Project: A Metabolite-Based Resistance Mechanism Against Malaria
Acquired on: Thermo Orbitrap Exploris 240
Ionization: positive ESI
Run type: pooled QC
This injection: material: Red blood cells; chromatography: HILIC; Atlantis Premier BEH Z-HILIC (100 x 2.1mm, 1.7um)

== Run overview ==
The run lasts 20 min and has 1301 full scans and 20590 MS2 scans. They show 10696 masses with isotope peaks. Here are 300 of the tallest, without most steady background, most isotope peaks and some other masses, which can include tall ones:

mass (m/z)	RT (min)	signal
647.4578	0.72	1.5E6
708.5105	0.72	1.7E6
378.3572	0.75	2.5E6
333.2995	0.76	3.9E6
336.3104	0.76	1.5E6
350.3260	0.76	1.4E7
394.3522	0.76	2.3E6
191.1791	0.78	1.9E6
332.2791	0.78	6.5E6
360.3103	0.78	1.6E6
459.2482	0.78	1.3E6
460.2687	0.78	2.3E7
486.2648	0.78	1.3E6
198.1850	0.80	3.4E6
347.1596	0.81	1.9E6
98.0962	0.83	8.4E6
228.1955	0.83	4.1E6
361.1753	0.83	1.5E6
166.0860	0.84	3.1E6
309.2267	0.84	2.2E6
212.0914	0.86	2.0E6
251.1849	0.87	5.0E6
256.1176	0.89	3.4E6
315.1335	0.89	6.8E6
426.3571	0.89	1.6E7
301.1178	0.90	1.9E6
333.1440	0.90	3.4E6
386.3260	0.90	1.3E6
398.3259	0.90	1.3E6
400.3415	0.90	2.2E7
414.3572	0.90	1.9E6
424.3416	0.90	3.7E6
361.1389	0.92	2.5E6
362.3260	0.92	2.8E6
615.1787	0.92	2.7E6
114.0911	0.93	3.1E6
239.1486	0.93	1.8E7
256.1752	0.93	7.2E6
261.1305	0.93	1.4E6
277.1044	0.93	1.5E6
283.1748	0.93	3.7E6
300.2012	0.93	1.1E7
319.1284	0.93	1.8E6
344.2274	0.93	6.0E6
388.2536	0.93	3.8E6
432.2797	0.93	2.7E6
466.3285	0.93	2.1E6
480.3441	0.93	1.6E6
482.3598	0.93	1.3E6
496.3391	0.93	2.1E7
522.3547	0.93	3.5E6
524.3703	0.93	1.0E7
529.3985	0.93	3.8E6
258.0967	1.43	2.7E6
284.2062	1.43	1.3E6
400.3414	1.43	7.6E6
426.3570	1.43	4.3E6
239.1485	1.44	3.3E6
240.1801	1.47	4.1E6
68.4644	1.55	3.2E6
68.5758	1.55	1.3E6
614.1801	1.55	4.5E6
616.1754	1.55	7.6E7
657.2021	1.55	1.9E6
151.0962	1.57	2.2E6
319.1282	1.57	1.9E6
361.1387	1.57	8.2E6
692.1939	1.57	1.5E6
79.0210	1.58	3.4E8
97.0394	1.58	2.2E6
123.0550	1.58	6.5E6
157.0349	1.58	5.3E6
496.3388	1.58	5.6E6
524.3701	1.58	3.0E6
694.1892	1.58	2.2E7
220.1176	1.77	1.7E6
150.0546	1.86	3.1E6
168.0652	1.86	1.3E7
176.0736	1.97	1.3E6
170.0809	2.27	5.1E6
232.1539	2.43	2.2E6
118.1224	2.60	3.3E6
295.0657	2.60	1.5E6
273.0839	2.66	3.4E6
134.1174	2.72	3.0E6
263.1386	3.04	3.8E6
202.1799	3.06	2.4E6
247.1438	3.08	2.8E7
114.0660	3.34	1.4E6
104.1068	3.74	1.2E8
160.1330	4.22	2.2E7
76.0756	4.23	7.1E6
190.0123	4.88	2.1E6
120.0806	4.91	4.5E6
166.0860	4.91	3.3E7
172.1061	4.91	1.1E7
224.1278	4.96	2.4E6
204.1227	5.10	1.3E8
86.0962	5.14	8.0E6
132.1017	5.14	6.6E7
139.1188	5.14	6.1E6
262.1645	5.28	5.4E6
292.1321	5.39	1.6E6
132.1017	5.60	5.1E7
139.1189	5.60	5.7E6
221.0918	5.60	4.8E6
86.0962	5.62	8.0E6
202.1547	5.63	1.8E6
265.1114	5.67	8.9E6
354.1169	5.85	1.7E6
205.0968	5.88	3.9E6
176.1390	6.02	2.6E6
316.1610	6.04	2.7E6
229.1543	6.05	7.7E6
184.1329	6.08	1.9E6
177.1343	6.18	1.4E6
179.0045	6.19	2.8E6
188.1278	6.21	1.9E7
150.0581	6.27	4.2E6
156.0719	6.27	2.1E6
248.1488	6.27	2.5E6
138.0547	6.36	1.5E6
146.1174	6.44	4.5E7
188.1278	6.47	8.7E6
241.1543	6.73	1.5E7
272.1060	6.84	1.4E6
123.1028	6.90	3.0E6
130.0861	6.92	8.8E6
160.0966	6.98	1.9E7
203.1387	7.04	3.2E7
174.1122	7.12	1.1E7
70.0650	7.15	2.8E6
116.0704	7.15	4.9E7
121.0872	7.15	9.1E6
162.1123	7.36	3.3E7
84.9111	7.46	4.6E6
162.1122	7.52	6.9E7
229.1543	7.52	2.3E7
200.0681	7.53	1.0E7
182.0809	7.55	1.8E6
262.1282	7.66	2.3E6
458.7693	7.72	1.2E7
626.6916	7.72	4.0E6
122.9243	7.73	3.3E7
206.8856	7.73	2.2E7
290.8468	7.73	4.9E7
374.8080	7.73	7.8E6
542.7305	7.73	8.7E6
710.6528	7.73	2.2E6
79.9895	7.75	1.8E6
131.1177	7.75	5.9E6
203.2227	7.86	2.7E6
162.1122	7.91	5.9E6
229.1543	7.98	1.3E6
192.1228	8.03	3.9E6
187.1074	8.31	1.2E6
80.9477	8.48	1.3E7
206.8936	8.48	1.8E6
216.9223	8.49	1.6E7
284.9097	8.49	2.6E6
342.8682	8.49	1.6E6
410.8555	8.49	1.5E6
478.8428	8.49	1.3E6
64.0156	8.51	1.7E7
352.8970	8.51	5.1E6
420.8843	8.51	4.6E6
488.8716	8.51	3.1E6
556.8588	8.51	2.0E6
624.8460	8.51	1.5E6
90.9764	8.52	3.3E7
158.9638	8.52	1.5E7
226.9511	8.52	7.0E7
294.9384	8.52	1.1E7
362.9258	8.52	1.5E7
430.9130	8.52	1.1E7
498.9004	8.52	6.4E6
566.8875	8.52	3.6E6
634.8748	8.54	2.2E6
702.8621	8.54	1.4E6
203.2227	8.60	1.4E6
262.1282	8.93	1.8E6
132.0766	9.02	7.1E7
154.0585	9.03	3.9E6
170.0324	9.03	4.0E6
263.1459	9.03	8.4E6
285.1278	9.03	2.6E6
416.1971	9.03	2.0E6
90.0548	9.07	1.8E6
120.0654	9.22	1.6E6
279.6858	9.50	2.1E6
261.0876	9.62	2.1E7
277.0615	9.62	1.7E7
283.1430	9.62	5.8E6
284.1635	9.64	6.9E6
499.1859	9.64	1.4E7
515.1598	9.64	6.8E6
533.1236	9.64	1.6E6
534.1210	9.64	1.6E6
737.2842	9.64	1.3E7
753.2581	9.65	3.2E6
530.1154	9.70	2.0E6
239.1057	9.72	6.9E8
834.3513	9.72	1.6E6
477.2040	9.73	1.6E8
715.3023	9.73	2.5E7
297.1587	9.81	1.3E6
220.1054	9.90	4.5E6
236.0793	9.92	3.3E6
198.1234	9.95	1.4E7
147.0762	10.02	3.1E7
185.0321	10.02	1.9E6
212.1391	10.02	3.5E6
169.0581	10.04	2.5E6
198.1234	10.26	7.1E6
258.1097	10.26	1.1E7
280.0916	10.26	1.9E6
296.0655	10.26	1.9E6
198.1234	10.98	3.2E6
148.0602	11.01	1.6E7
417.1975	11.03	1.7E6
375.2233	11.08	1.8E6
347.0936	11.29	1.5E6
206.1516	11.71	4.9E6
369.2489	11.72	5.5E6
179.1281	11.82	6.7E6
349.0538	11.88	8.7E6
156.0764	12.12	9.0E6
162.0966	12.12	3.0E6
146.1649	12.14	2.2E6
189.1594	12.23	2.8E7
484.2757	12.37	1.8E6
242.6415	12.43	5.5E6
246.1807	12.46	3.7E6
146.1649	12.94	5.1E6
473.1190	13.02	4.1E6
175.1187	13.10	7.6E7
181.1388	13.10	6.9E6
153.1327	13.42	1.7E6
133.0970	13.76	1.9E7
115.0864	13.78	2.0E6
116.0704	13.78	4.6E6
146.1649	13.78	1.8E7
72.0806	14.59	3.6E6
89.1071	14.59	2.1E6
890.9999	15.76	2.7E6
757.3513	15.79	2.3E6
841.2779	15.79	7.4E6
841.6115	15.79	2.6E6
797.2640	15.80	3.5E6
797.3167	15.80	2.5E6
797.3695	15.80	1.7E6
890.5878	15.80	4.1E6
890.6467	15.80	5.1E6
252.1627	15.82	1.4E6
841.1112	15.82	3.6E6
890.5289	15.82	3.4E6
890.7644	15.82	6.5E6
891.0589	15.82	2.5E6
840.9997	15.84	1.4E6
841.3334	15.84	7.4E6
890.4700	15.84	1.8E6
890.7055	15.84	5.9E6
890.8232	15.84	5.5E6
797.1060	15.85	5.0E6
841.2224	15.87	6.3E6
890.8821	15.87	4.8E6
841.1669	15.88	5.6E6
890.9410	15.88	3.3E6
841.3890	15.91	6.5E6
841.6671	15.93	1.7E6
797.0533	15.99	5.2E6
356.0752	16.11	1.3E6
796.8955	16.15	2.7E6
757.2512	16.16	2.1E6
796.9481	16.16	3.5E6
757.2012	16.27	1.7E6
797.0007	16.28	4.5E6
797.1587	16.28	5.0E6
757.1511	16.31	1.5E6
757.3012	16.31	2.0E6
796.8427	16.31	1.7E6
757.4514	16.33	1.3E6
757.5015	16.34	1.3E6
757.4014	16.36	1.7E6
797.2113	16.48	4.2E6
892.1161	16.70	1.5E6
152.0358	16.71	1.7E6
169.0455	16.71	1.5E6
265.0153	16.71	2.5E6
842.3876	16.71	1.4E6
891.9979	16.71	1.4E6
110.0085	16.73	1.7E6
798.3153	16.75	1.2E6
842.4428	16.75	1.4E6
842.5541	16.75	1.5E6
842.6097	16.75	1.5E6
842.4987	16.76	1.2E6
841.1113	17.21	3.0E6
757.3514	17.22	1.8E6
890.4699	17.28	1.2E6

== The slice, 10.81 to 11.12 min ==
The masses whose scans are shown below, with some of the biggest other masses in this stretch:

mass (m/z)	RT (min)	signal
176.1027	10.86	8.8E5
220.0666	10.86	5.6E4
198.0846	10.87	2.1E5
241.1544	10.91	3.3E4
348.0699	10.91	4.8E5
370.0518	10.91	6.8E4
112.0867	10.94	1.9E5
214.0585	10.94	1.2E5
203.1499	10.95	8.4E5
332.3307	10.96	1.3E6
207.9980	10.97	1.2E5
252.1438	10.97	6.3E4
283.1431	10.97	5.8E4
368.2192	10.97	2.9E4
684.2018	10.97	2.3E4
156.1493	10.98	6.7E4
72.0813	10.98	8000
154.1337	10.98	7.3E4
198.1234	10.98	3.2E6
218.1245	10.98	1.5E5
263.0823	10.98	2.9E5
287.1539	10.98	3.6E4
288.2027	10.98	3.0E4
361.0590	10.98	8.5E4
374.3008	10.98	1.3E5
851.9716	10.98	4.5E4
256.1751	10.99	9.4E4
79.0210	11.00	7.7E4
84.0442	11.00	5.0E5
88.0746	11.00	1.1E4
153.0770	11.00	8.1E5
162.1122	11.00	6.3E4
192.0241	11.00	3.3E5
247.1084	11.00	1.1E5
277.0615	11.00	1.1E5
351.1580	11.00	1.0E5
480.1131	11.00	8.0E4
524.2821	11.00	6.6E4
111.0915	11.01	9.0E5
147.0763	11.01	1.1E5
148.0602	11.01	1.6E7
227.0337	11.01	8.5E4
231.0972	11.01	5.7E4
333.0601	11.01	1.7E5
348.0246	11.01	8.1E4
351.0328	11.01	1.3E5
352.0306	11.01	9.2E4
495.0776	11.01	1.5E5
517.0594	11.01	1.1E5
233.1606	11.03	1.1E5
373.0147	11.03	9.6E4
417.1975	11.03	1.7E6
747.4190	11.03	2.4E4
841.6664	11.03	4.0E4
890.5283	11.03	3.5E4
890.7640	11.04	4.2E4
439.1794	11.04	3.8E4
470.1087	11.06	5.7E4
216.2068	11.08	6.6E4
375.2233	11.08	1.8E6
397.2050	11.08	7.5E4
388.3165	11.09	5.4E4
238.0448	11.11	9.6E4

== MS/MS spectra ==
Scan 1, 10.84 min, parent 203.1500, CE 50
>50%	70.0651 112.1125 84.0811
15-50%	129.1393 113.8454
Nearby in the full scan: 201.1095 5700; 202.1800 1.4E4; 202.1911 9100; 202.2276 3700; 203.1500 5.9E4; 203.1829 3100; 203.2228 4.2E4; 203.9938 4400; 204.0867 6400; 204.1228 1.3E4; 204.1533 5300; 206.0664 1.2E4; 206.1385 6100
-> Ion formula C8H19N4O2+; adduct and structure open.
Chance of each structure for C8H18N4O2 [M+H]+:
CN=C(N)N(C)CCCC(N)C(=O)O 15%
other 85%
Peak formulas, by exact mass:
70.0651 = C4H8N+
84.0811 = C5H10N+
112.1125 = C7H14N+
129.1393 = C7H17N2+

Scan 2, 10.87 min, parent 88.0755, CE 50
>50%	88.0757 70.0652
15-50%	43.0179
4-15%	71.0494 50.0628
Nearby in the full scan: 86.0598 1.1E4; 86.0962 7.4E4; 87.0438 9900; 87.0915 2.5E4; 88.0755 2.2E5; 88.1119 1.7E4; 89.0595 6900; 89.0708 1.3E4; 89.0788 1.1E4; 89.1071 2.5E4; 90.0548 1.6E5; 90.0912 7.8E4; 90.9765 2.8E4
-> Likely formula C4H9NO ([M+H]+, ion C4H10NO+).
Chance of each structure for C4H9NO [M+H]+:
3-aminobutan-2-one, CC(=O)C(C)N 23%
4-iminobutan-2-ol, CC(O)CC=N 3%
other 74%
Peak formulas, by exact mass:
43.0179 = C2H3O+
70.0652 = C4H8N+
71.0494 = C4H7O+
88.0757 = C4H10NO+ precursor

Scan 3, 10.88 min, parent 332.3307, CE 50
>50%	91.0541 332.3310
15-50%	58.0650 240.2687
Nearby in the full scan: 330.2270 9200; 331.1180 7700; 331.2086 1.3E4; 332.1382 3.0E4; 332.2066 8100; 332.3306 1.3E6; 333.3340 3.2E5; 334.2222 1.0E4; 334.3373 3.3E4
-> Ion formula C23H42N+; adduct and structure open.
Peak formulas, by exact mass:
58.0650 = C3H8N+
91.0541 = C7H7+
240.2687 = C16H34N+
332.3310 = C23H42N+ precursor

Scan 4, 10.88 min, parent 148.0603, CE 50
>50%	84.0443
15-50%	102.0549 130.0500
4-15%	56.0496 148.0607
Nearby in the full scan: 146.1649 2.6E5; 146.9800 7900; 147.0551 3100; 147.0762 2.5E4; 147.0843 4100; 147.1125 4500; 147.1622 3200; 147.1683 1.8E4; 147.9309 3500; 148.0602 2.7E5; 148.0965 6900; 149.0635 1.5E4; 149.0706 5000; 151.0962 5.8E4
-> glutamic acid, C5H9NO4, [M+H]+, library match (level 2). SMILES NC(CCC(=O)O)C(=O)O.
Peak formulas, by exact mass:
56.0496 = C3H6N+
84.0443 = C4H6NO+
102.0549 = C4H8NO2+
130.0500 = C5H8NO3+
148.0607 = C5H10NO4+ precursor

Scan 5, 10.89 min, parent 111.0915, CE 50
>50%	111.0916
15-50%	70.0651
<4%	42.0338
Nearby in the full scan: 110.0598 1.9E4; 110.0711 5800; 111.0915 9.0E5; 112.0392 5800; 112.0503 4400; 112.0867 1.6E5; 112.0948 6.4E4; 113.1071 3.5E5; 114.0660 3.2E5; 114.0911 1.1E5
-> Ion formula C6H11N2+; adduct and structure open.
Peak formulas, by exact mass:
42.0338 = C2H4N+
70.0651 = C4H8N+
111.0916 = C6H11N2+ precursor

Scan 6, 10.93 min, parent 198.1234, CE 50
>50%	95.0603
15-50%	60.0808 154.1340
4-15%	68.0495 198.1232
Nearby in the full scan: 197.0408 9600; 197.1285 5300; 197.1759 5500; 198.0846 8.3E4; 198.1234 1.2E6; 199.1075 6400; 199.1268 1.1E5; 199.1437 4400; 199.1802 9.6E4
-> Ion formula C9H16N3O2+; adduct and structure open.
Peak formulas, by exact mass:
60.0808 = C3H10N+
68.0495 = C4H6N+
95.0603 = C5H7N2+
154.1340 = C8H16N3+
198.1232 = C9H16N3O2+ precursor

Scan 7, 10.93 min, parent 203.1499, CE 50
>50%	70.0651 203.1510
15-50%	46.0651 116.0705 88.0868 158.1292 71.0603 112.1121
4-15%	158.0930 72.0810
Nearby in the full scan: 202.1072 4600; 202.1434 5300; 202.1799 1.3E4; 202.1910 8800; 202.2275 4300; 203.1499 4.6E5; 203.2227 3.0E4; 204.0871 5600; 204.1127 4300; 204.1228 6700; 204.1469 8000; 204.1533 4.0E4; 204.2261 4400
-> Likely formula C8H18N4O2 ([M+H]+, ion C8H19N4O2+).
Peak formulas, by exact mass:
46.0651 = C2H8N+
70.0651 = C4H8N+
71.0603 = C3H7N2+
72.0810 = C4H10N+
88.0868 = C3H10N3+
112.1121 = C7H14N+
116.0705 = C5H10NO2+
158.0930 = C6H12N3O2+
158.1292 = C7H16N3O+
203.1510 = C8H19N4O2+ precursor

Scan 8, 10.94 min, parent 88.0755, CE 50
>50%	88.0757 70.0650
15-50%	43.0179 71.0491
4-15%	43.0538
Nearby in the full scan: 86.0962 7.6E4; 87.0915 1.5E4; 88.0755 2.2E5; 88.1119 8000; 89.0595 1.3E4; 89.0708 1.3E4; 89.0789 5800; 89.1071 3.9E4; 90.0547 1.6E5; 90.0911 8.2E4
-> Likely formula C4H9NO ([M+H]+, ion C4H10NO+).
Peak formulas, by exact mass:
43.0179 = C2H3O+
43.0538 = C3H7+
70.0650 = C4H8N+
71.0491 = C4H7O+
88.0757 = C4H10NO+ precursor

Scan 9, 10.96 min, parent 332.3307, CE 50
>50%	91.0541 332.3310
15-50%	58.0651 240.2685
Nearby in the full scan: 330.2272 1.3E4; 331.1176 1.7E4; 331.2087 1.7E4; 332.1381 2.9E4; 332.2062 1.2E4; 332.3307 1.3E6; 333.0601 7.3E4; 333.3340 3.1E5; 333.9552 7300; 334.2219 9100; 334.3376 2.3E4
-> Benzyl-dimethyl-tetradecylammonium, CCCCCCCCCCCCCC[N+](C)(C)Cc1ccccc1 or a close isomer (C23H42N, [M]+).
Peak formulas, by exact mass:
58.0651 = C3H8N+
91.0541 = C7H7+
240.2685 = C16H34N+
332.3310 = C23H42N+ precursor

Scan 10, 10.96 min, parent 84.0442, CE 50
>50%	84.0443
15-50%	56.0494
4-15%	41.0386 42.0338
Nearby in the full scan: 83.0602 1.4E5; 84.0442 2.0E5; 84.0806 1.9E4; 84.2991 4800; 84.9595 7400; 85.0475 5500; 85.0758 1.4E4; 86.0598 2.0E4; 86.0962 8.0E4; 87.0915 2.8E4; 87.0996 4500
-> Appears at about the same time as scan 4, whose fragments include this mass, so it may be a piece broken off in the ion source. Without that clue: Ion formula C4H6NO+; adduct and structure open. Possibly formed in the source.
Peak formulas, by exact mass:
41.0386 = C3H5+
42.0338 = C2H4N+
56.0494 = C3H6N+
84.0443 = C4H6NO+ precursor

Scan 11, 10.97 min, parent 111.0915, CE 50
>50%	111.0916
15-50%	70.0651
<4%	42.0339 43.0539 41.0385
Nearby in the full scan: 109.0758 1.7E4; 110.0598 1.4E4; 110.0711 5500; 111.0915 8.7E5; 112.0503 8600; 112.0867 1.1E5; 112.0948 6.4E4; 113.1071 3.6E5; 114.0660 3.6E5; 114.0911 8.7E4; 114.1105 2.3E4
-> Ion formula C6H11N2+; adduct and structure open.
Peak formulas, by exact mass:
41.0385 = C3H5+
42.0339 = C2H4N+
43.0539 = C3H7+
70.0651 = C4H8N+
111.0916 = C6H11N2+ precursor

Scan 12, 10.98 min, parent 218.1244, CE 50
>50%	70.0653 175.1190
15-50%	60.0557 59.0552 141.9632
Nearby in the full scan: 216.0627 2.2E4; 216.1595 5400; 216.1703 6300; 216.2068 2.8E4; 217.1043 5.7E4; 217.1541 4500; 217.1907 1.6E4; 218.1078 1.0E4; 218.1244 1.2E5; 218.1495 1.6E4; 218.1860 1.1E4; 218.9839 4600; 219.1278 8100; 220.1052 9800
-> Likely formula C7H15N5O3 ([M+H]+, ion C7H16N5O3+).
Chance of each structure for C7H15N5O3 [M+H]+:
carbamoyl 2-amino-5-(diaminomethylideneamino)pentanoate, NC(=O)OC(=O)C(N)CCCN=C(N)N 11%
NC(=O)NC(CCCN=C(N)N)C(=O)O 8%
other 81%
Peak formulas, by exact mass:
70.0653 = C4H8N+
175.1190 = C6H15N4O2+

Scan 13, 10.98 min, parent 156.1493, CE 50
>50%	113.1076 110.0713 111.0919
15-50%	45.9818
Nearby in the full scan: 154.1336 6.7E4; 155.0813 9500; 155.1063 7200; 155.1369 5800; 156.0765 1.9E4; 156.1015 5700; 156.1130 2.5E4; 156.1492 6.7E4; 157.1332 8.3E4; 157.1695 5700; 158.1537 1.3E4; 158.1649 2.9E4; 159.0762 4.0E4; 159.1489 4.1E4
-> Ion formula C8H18N3+; adduct and structure open.
Chance of each structure for C8H17N3 [M+H]+:
1-Ethyl-3-(3-dimethylaminopropyl)carbodiimide, CCN=C=NCCCN(C)C 21%
other 79%
Peak formulas, by exact mass:
111.0919 = C6H11N2+
113.1076 = C6H13N2+

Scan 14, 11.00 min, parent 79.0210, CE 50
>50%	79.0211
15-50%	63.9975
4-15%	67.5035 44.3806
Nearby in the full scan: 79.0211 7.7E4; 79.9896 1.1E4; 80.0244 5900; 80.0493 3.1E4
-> Ion formula C2H7OS+; adduct and structure open. A better scan would help confirm this.

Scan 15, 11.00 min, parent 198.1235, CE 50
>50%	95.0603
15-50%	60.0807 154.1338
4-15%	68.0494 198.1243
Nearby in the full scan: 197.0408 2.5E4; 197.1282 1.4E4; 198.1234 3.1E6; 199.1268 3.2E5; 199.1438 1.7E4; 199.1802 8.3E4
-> [M+H]+ of C9H15N3O2, probably Hercynine, C[N+](C)(C)C(Cc1cnc[nH]1)C(=O)[O-].
Chance of each structure for C9H15N3O2 [M+H]+:
Hercynine, C[N+](C)(C)C(Cc1cnc[nH]1)C(=O)[O-] 71%
other 29%
Peak formulas, by exact mass:
60.0807 = C3H10N+ protonated trimethylamine
68.0494 = C4H6N+
95.0603 = C5H7N2+
154.1338 = C8H16N3+
198.1243 = C9H16N3O2+ precursor

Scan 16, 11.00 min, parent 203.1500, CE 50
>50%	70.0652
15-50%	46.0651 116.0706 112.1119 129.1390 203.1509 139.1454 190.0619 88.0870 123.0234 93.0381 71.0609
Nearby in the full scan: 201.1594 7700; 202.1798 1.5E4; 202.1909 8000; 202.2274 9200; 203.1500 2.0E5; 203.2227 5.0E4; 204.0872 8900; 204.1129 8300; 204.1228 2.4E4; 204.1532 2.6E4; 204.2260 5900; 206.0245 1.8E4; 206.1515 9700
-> Likely formula C8H18N4O2 ([M+H]+, ion C8H19N4O2+).
Peak formulas, by exact mass:
46.0651 = C2H8N+
70.0652 = C4H8N+
71.0609 = C3H7N2+
88.0870 = C3H10N3+
112.1119 = C7H14N+
116.0706 = C5H10NO2+
129.1390 = C7H17N2+
203.1509 = C8H19N4O2+ precursor

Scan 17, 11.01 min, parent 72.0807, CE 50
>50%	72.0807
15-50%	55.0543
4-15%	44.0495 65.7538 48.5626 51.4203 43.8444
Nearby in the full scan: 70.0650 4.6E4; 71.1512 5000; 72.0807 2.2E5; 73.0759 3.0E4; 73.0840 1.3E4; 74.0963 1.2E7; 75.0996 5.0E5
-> Likely formula C4H9N ([M+H]+, ion C4H10N+).
Chance of each structure:
Pyrrolidine, C1CCNC1 as [M+H]+ 22%
1-aminobutan-2-ol, CCC(O)CN as [M+H-H2O]+ 3%
other 75%
Peak formulas, by exact mass:
44.0495 = C2H6N+
55.0543 = C4H7+
72.0807 = C4H10N+ precursor

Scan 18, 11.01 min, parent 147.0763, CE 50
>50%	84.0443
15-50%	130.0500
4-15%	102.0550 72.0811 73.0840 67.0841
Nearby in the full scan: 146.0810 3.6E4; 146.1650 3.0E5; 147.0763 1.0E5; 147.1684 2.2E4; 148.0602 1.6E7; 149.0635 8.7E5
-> [M+H]+ of C5H10N2O3; a weak lead is Glutamine, NC(=O)CCC(N)C(=O)O or something close to it.
Chance of each structure for C5H10N2O3 [M+H]+:
Glutamine, NC(=O)CCC(N)C(=O)O 45%
other 55%
Peak formulas, by exact mass:
72.0811 = C4H10N+
84.0443 = C4H6NO+
102.0550 = C4H8NO2+
130.0500 = C5H8NO3+

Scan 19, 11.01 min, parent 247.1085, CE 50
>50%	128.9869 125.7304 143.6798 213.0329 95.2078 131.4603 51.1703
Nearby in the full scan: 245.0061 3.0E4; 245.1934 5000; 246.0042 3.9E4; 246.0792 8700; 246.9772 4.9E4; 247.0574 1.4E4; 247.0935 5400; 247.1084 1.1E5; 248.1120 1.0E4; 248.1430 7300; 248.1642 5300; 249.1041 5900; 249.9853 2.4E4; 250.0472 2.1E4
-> Best ion formula, uncertain: C8H20N2NaO3S+. Another ion of the same compound would help confirm this. Much of the strong signal is not assigned to this ion.

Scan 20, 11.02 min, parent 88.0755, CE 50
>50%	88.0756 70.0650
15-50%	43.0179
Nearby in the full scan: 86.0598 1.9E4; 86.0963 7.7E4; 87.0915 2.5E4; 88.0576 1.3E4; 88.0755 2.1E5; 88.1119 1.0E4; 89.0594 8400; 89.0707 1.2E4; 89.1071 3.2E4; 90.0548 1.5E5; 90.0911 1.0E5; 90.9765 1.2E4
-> Ion formula C4H10NO+; adduct and structure open. Possibly formed in the source.
Peak formulas, by exact mass:
43.0179 = C2H3O+
70.0650 = C4H8N+
88.0756 = C4H10NO+ precursor

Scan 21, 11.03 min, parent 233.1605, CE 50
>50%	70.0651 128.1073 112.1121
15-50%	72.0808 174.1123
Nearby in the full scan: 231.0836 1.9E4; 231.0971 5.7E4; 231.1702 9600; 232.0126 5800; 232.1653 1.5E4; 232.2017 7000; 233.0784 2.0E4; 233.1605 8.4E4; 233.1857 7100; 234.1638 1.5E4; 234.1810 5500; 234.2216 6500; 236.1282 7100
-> Best ion formula, uncertain: C9H21N4O3+.
Chance of each structure for C9H20N4O3 [M+H]+:
NC(N)=NCCCC(NCCCO)C(=O)O (in silico) 10%
COCCNC(N)=NCCCC(N)C(=O)O 7%
other 83%
Peak formulas, by exact mass:
70.0651 = C4H8N+
72.0808 = C4H10N+
112.1121 = C7H14N+
128.1073 = C7H14NO+
174.1123 = C8H16NO3+

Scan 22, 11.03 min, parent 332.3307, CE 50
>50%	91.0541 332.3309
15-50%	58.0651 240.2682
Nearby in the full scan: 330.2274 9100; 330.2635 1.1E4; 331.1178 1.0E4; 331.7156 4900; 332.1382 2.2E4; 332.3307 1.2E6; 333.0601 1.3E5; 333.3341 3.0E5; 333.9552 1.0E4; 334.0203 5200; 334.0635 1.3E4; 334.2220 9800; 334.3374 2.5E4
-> Ion formula C23H42N+; adduct and structure open. Class: Benzene and substituted derivatives.
Peak formulas, by exact mass:
58.0651 = C3H8N+
91.0541 = C7H7+
240.2682 = C16H34N+
332.3309 = C23H42N+ precursor

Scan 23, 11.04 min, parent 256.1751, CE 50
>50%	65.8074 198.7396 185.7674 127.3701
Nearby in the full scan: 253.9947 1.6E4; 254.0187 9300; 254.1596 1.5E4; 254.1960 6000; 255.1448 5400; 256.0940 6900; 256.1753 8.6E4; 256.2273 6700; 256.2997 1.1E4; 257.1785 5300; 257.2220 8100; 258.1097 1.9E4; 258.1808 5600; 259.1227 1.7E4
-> Ion formula C10H26NO6+; adduct and structure open. Another ion of the same compound would help confirm this. Much of the strong signal is not assigned to this ion.

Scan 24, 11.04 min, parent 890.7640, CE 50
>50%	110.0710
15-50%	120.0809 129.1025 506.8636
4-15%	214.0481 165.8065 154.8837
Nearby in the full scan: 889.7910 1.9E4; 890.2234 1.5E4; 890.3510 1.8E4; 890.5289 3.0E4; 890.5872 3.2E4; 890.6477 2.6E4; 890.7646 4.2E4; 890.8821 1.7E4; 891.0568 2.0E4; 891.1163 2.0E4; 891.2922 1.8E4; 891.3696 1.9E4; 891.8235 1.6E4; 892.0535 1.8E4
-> By mass alone: 129.1025 C6H13N2O+, 120.0809 C8H10N+, 110.0710 C5H8N3+. Commonly read as 120.0809 (phenylalanine immonium), 110.0710 (histidine immonium), though other structures fit. The spectrum may be mixed.

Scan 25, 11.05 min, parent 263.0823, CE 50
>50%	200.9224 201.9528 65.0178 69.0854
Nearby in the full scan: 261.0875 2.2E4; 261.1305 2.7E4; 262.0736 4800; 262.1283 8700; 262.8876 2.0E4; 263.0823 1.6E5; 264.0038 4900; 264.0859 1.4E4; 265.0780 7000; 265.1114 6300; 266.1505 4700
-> Best ion formula, uncertain: C8H20KN2O3S+. Another ion of the same compound would help confirm this. Much of the strong signal is not assigned to this ion.

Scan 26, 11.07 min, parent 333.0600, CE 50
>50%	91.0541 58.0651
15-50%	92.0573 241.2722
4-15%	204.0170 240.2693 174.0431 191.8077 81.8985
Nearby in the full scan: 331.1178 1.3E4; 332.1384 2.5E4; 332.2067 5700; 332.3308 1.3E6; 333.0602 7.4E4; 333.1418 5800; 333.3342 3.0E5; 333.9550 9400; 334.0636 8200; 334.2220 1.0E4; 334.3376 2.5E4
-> By mass alone: 91.0541 C7H7+, 58.0651 C3H8N+. Commonly read as 91.0541 (benzyl or tropylium), though other structures fit. The spectrum may be mixed.

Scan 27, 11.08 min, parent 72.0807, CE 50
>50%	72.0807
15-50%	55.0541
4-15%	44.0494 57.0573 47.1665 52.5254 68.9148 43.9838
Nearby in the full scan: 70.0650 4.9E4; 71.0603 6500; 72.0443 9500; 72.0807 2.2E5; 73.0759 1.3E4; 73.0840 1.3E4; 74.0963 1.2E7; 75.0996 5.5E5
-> Likely formula C4H9N ([M+H]+, ion C4H10N+).
Chance of each structure:
Pyrrolidine, C1CCNC1 as [M+H]+ 21%
1-amino-2-methylpropan-2-ol, CC(C)(O)CN as [M+H-H2O]+ 5%
other 74%
Peak formulas, by exact mass:
44.0494 = C2H6N+
55.0541 = C4H7+
72.0807 = C4H10N+ precursor

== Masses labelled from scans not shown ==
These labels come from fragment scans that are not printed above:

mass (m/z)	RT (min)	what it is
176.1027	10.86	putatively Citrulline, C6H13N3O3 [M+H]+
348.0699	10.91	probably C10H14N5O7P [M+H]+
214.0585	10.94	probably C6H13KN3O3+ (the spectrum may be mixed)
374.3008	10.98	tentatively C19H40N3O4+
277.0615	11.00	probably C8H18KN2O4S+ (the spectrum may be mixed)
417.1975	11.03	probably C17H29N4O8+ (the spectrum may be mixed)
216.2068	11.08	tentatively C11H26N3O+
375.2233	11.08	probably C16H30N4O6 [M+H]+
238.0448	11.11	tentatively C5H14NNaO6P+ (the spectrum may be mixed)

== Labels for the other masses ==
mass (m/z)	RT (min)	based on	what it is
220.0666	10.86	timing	probably [M+2Na-H]+ of the molecule that gives 176.1027 (putatively Citrulline)
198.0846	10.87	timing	probably [M+Na]+ of the molecule that gives 176.1027 (putatively Citrulline)
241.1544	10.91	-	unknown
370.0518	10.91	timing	probably [M+Na]+ of the molecule that gives 348.0699 (C10H14N5O7P)
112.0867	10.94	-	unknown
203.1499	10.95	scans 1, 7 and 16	probably C8H18N4O2 [M+H]+
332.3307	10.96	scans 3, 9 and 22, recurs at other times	Benzyl-dimethyl-tetradecylammonium or an isomer, C23H42N [M]+, usually a lab contaminant (perhaps background, or a peak's tail)
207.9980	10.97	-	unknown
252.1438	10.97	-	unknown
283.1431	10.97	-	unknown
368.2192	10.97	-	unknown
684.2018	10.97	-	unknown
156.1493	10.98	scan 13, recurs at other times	C8H18N3+ (perhaps background, or a peak's tail)
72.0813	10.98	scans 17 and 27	probably C4H9N [M+H]+
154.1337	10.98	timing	probably an in-source fragment of the molecule that gives 198.1234 (likely Hercynine)
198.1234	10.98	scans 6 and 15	likely Hercynine, C9H15N3O2 [M+H]+
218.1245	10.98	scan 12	probably C7H15N5O3 [M+H]+
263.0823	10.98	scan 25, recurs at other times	tentatively C8H20KN2O3S+ (the spectrum may be mixed) (perhaps background, or a peak's tail)
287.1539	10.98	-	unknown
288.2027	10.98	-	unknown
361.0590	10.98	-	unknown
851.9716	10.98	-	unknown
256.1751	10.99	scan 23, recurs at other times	probably C10H26NO6+ (the spectrum may be mixed) (perhaps background, or a peak's tail)
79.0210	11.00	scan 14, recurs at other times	probably C2H7OS+ (perhaps background, or a peak's tail)
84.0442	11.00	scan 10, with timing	C4H6NO+, probably an in-source fragment of the molecule that gives 148.0602 (putatively glutamic acid)
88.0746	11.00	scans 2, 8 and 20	probably C4H9NO [M+H]+
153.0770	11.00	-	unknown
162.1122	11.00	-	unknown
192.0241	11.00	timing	probably [M+2Na-H]+ of the molecule that gives 148.0602 (putatively glutamic acid)
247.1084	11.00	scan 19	tentatively C8H20N2NaO3S+ (the spectrum may be mixed)
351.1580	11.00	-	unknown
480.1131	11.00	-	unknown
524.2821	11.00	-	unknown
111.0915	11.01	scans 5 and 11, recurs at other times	C6H11N2+ (perhaps background, or a peak's tail)
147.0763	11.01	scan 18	tentatively Glutamine or an isomer, C5H10N2O3 [M+H]+
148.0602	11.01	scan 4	putatively glutamic acid, C5H9NO4 [M+H]+
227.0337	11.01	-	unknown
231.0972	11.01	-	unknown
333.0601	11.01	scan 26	unknown
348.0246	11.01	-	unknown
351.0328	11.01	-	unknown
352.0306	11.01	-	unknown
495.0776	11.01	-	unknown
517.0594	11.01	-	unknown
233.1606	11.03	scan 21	tentatively C9H21N4O3+
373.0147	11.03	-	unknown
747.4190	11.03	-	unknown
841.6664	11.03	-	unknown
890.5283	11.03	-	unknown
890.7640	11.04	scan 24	unknown
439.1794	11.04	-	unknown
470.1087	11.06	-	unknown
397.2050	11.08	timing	probably [M+Na]+ of the molecule that gives 375.2233 (C16H30N4O6)
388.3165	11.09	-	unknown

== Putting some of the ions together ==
- At 10.86 min, 3 masses probably come from one molecule, putatively Citrulline (C6H13N3O3): 176.1027 [M+H]+, 198.0846 [M+Na]+ and 220.0666 [M+2Na-H]+.
- At 10.91 min, 2 masses probably come from one molecule, C10H14N5O7P: 348.0699 [M+H]+ and 370.0518 [M+Na]+.
- At 10.98 min, 2 masses probably come from one molecule, likely Hercynine (C9H15N3O2): 198.1234 [M+H]+ and 154.1337 fragment.
- At 11.01 min, 3 masses probably come from one molecule, putatively glutamic acid (C5H9NO4): 148.0602 [M+H]+, 192.0241 [M+2Na-H]+ and 84.0442 fragment.
- At 11.08 min, 2 masses probably come from one molecule, C16H30N4O6: 375.2233 [M+H]+ and 397.2050 [M+Na]+.